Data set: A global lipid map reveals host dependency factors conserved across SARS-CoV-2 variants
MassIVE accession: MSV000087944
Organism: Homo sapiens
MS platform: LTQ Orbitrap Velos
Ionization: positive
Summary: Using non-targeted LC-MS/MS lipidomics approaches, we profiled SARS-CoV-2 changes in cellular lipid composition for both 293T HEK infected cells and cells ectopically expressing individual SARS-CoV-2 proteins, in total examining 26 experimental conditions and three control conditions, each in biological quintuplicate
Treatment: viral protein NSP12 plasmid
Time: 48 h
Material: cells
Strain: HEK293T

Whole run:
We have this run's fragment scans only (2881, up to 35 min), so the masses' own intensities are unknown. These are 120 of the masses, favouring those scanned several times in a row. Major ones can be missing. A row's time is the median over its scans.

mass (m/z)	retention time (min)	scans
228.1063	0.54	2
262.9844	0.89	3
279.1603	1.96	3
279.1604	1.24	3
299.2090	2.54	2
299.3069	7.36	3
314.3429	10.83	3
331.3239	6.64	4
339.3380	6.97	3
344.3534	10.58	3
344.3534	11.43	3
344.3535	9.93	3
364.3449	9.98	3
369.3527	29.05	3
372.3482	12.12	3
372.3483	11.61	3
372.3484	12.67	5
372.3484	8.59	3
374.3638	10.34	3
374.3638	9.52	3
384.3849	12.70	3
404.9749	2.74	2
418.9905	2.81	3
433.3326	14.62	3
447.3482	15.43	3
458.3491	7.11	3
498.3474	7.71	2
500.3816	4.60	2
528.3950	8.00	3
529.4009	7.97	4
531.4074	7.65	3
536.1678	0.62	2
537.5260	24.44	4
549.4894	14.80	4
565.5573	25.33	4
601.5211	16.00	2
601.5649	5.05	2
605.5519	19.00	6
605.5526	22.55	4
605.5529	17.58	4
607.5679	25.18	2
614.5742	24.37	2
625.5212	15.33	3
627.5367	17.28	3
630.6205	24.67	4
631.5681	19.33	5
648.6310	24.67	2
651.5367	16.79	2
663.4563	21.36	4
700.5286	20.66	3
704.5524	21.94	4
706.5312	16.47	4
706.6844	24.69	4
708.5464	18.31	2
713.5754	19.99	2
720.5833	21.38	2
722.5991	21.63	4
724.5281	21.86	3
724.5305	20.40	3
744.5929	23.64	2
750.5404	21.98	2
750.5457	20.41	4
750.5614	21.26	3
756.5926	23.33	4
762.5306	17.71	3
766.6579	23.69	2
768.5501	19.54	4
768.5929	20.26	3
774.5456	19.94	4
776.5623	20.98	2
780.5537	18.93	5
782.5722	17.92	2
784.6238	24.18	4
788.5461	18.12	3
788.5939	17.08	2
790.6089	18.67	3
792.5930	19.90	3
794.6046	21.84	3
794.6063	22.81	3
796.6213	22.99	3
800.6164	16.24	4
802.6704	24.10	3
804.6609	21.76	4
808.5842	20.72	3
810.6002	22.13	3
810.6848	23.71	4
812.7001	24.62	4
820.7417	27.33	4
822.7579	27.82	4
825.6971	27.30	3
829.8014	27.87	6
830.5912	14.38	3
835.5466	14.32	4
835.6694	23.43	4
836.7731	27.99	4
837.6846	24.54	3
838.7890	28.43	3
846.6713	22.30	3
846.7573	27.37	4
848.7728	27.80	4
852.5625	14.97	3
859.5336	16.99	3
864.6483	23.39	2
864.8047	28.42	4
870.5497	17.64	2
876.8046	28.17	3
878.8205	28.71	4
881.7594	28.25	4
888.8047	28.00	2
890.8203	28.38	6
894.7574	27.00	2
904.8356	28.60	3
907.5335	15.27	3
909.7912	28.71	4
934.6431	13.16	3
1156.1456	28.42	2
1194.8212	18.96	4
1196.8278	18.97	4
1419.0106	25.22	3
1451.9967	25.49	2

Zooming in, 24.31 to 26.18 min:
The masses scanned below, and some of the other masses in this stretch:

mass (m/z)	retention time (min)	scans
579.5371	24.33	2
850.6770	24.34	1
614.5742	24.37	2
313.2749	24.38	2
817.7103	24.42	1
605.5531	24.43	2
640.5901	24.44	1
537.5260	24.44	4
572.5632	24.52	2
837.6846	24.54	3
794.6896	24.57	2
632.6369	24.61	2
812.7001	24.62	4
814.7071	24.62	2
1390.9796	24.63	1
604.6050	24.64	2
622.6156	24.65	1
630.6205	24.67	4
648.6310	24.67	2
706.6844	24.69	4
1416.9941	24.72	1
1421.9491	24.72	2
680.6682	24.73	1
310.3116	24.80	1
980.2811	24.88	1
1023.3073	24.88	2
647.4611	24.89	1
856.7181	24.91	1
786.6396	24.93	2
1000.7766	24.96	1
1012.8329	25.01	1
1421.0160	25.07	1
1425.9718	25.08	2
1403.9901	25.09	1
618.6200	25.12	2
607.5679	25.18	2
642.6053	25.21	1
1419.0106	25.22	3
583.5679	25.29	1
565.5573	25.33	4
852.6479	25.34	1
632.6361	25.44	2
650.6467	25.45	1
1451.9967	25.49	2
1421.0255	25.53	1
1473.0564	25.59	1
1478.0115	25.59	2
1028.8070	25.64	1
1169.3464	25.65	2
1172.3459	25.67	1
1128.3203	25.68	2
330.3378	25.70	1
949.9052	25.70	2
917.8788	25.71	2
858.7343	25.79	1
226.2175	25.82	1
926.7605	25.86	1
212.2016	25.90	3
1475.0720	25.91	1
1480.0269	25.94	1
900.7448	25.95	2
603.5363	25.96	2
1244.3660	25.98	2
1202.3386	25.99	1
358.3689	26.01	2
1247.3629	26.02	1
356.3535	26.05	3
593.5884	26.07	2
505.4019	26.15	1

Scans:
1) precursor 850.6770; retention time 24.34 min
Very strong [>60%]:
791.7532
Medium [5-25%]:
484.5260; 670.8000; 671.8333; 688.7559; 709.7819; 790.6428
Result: Ion formula probably C48H93NNaO9+. Another ion of the same compound would help confirm this.

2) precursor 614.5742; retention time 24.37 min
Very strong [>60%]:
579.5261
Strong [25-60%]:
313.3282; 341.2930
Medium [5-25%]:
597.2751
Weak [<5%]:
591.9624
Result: Ion formula probably C37H76NO5+.

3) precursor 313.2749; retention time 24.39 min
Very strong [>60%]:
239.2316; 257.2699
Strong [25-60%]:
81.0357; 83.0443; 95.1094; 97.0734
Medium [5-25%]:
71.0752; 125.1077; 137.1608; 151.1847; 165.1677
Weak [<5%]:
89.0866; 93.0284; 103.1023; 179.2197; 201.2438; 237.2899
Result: Ion formula probably C19H37O3+. This scan alone may not settle the call. Some main peaks are unassigned, so the spectrum may be mixed.

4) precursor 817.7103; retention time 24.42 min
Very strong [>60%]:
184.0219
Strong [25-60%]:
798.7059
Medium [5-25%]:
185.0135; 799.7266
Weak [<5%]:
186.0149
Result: Ion formula probably C47H96N2O6P+. The selected precursor is its M+2 isotope peak.

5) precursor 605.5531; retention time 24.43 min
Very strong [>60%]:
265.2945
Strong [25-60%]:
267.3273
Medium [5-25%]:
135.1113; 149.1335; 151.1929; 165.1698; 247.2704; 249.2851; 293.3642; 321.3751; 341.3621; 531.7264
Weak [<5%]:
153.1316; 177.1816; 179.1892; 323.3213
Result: Ion formula C39H73O4+; adduct and structure open. This scan alone may not settle the call. Some main peaks are unassigned, so the spectrum may be mixed.

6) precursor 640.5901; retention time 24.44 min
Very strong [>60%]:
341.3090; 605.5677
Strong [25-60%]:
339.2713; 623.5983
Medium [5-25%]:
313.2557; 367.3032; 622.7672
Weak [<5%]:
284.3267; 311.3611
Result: Ion formula C39H78NO5+; adduct and structure open. Some main peaks are unassigned, so the spectrum may be mixed.

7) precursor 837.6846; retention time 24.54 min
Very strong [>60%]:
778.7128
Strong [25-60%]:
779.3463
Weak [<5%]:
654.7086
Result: Ion formula C47H95N2NaO6P+; adduct and structure open. This scan alone may not settle the call.

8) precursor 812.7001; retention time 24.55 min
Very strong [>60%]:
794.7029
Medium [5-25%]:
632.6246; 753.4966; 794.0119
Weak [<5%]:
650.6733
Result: Ion formula probably C48H94NO8+. Some main peaks are unassigned, so the spectrum may be mixed.

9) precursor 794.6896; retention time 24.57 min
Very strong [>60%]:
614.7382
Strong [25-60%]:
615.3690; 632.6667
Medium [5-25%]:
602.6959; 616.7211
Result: Ion formula C48H92NO7+; adduct and structure open. This scan alone may not settle the call. Some main peaks are unassigned, so the spectrum may be mixed.

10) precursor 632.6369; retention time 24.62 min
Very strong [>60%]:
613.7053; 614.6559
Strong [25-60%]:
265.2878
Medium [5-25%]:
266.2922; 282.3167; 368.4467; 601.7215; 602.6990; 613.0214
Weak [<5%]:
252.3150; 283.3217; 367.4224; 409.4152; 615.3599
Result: Ion formula C42H82NO2+; adduct and structure open. This scan alone may not settle the call. Some main peaks are unassigned, so the spectrum may be mixed.

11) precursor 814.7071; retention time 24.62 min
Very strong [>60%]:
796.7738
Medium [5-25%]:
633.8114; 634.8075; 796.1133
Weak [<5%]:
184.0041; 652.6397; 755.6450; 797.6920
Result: Ion formula probably C48H94NO8+. The selected precursor is its M+2 isotope peak.

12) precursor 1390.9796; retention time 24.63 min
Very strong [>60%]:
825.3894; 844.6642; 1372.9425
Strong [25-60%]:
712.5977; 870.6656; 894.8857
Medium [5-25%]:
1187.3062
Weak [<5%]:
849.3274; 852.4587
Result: Ion formula probably C75H142NO17P2+. This scan alone may not settle the call.

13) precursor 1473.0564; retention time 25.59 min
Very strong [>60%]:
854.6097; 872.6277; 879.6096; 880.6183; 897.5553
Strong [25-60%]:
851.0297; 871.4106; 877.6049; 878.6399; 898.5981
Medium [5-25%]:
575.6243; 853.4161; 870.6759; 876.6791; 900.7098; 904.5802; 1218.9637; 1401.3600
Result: Ion formula probably C81H152NO17P2+. This scan alone may not settle the call. Some main peaks are unassigned, so the spectrum may be mixed.

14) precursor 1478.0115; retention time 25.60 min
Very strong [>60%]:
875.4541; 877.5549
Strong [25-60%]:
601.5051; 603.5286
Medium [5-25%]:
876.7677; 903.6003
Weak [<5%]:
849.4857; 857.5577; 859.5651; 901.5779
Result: Ion formula probably C81H148NaO17P2+. This scan alone may not settle the call. Some main peaks are unassigned, so the spectrum may be mixed.

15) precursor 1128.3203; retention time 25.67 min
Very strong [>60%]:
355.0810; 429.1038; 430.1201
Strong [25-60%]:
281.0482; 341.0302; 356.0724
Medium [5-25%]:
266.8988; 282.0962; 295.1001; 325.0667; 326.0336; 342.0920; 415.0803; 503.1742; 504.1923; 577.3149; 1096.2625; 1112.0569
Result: Likely siloxane background ion. This scan alone may not settle the call.

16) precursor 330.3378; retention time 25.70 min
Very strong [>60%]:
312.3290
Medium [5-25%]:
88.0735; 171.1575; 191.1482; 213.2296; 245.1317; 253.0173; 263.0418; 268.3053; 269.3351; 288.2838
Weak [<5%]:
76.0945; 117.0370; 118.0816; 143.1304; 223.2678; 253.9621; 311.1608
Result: Ion formula probably C20H44NO2+.

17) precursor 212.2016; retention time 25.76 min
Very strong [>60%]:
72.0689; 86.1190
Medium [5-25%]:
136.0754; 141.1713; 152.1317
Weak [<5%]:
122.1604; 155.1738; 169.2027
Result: Ion formula probably C13H26NO+. Some main peaks are unassigned, so the spectrum may be mixed.

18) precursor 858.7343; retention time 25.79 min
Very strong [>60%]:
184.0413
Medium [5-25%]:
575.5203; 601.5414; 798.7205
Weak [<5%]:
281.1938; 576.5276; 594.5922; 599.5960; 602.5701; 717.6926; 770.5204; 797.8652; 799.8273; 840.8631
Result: Ion formula probably C50H101NO7P+. This scan alone may not settle the call. Some main peaks are unassigned, so the spectrum may be mixed.

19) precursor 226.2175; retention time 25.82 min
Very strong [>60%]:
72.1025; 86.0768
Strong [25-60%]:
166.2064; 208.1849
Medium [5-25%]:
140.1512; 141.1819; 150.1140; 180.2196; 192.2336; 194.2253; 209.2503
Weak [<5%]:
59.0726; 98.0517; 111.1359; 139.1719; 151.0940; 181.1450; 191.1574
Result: Ion formula probably C14H28NO+. This scan alone may not settle the call. Some main peaks are unassigned, so the spectrum may be mixed.

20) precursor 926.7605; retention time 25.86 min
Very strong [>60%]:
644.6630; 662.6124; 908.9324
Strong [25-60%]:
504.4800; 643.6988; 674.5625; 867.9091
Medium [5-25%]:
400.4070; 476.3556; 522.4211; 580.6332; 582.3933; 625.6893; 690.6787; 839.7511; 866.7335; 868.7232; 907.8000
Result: Ion formula probably C54H105NO8P+. Another ion of the same compound would help confirm this.

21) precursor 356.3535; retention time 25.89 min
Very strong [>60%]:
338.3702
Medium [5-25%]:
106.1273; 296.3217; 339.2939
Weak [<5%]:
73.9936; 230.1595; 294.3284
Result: Ion formula C22H46NO2+; adduct and structure open. Some main peaks are unassigned, so the spectrum may be mixed.

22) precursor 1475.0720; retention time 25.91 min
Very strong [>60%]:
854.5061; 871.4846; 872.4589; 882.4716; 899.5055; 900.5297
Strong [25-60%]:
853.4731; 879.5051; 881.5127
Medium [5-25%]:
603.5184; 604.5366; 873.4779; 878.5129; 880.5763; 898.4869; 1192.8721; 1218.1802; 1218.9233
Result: Ion formula probably C81H154NO17P2+. This scan alone may not settle the call. Some main peaks are unassigned, so the spectrum may be mixed.

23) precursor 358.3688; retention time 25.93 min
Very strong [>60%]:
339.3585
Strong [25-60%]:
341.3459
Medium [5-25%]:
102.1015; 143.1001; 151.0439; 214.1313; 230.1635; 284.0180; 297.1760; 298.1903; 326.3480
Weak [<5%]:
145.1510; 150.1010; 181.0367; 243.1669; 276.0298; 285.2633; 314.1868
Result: Ion formula probably C22H48NO2+.

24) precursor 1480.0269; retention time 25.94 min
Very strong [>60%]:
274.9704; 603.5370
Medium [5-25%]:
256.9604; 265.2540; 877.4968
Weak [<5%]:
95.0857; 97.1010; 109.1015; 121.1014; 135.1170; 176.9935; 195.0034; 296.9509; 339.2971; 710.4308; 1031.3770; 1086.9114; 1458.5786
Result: C81H150NaO17P2+; most likely C81H150O17P2 as [M+Na]+. No structure assigned. Likely class: Glycerophospholipids.
Peak assignments: 274.9704 = C3H10NaO9P2+; 265.2540 = C18H33O+; 256.9604 = C3H8NaO8P2+; 176.9935 = C3H7NaO5P+; 95.0857 = C7H11+

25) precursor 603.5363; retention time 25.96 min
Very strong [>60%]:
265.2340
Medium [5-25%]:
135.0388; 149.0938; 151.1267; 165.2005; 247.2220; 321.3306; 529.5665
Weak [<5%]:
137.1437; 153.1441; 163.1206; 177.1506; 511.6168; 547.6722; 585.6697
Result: Ion formula C39H71O4+; adduct and structure open. This scan alone may not settle the call. Some main peaks are unassigned, so the spectrum may be mixed.

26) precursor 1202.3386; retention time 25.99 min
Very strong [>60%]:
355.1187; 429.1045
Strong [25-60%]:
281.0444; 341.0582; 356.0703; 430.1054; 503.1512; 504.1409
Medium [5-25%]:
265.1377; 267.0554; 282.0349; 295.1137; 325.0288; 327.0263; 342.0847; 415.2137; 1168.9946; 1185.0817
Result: Likely siloxane background ion. This scan alone may not settle the call.

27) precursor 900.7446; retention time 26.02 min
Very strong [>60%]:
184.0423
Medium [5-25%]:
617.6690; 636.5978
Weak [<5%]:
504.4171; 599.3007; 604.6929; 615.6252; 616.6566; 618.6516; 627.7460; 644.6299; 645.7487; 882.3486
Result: Ion formula C52H103NO8P+; adduct and structure open. This scan alone may not settle the call.

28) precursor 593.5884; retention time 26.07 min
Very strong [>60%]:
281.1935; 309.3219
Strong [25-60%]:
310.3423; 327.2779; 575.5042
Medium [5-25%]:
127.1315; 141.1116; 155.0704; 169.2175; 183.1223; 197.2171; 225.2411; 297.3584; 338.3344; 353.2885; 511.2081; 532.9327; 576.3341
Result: Ion formula probably C39H77O3+. Another ion of the same compound would help confirm this. Some main peaks are unassigned, so the spectrum may be mixed.

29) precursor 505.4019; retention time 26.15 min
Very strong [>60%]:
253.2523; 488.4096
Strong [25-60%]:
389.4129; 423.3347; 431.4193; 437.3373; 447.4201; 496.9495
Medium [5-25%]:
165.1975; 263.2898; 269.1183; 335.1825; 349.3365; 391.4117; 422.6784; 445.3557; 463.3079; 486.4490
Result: Ion formula probably C30H53N2O4+. This scan alone may not settle the call.

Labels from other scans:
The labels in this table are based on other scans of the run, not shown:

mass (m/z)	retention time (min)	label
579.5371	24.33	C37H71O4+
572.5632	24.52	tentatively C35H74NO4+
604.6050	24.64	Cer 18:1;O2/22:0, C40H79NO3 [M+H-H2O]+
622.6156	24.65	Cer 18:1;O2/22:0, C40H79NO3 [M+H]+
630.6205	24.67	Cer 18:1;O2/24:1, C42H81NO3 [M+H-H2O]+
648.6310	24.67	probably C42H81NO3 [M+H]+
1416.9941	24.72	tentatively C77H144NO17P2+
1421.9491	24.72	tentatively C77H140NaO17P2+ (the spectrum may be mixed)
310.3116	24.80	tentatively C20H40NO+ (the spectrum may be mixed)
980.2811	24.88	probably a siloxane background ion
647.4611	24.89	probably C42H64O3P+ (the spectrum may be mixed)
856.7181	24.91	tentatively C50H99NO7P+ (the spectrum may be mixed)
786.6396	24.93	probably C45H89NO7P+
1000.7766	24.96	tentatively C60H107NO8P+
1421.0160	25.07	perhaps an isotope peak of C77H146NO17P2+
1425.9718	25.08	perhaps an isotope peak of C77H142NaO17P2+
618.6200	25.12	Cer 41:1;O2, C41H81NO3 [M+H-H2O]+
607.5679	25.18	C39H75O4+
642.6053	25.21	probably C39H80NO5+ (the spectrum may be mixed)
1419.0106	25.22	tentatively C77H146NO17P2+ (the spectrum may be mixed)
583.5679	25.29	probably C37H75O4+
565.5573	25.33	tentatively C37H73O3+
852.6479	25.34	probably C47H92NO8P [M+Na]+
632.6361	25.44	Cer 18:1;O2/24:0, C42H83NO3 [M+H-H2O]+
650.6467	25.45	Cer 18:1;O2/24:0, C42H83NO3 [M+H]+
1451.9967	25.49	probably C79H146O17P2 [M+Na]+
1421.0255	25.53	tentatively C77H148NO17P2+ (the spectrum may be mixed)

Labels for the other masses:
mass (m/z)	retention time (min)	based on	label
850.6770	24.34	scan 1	tentatively C48H93NNaO9+
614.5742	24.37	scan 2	tentatively C37H76NO5+
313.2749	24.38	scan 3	tentatively C19H37O3+ (the spectrum may be mixed)
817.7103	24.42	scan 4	perhaps an isotope peak of C47H96N2O6P+
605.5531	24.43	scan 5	probably C39H73O4+ (the spectrum may be mixed)
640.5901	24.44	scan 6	probably C39H78NO5+ (the spectrum may be mixed)
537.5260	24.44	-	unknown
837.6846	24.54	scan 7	probably C47H95N2NaO6P+
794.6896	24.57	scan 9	probably C48H92NO7+ (the spectrum may be mixed)
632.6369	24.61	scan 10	probably C42H82NO2+ (the spectrum may be mixed)
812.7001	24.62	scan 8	tentatively C48H94NO8+ (the spectrum may be mixed)
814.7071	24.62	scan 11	perhaps an isotope peak of C48H94NO8+
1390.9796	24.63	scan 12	tentatively C75H142NO17P2+
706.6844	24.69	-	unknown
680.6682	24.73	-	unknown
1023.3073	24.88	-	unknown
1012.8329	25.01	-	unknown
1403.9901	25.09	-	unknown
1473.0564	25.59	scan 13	tentatively C81H152NO17P2+ (the spectrum may be mixed)
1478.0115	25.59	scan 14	tentatively C81H148NaO17P2+ (the spectrum may be mixed)
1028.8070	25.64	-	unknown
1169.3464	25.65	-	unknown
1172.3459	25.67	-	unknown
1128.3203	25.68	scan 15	probably a siloxane background ion
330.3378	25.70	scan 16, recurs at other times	tentatively C20H44NO2+ (perhaps background, or a peak's tail)
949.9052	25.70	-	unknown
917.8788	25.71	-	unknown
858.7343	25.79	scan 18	tentatively C50H101NO7P+ (the spectrum may be mixed)
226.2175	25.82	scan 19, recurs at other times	tentatively C14H28NO+ (the spectrum may be mixed) (perhaps background, or a peak's tail)
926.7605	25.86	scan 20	tentatively C54H105NO8P+
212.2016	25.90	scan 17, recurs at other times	tentatively C13H26NO+ (the spectrum may be mixed) (perhaps background, or a peak's tail)
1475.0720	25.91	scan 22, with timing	probably [M+NH4]+ of the molecule that gives 1480.0269 (C81H150O17P2)
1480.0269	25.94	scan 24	probably C81H150O17P2 [M+Na]+
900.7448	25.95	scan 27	probably C52H103NO8P+
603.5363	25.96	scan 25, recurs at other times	probably C39H71O4+ (the spectrum may be mixed) (perhaps background, or a peak's tail)
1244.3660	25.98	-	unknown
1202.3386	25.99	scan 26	probably a siloxane background ion
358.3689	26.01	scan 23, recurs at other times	tentatively C22H48NO2+ (perhaps background, or a peak's tail)
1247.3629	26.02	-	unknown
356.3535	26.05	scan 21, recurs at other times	probably C22H46NO2+ (the spectrum may be mixed) (perhaps background, or a peak's tail)
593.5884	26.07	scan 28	tentatively C39H77O3+ (the spectrum may be mixed)
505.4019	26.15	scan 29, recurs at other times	tentatively C30H53N2O4+ (perhaps background, or a peak's tail)

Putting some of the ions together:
- At 25.94 min, 2 masses probably come from one molecule, C81H150O17P2: 1480.0269 [M+Na]+ and 1475.0720 [M+NH4]+.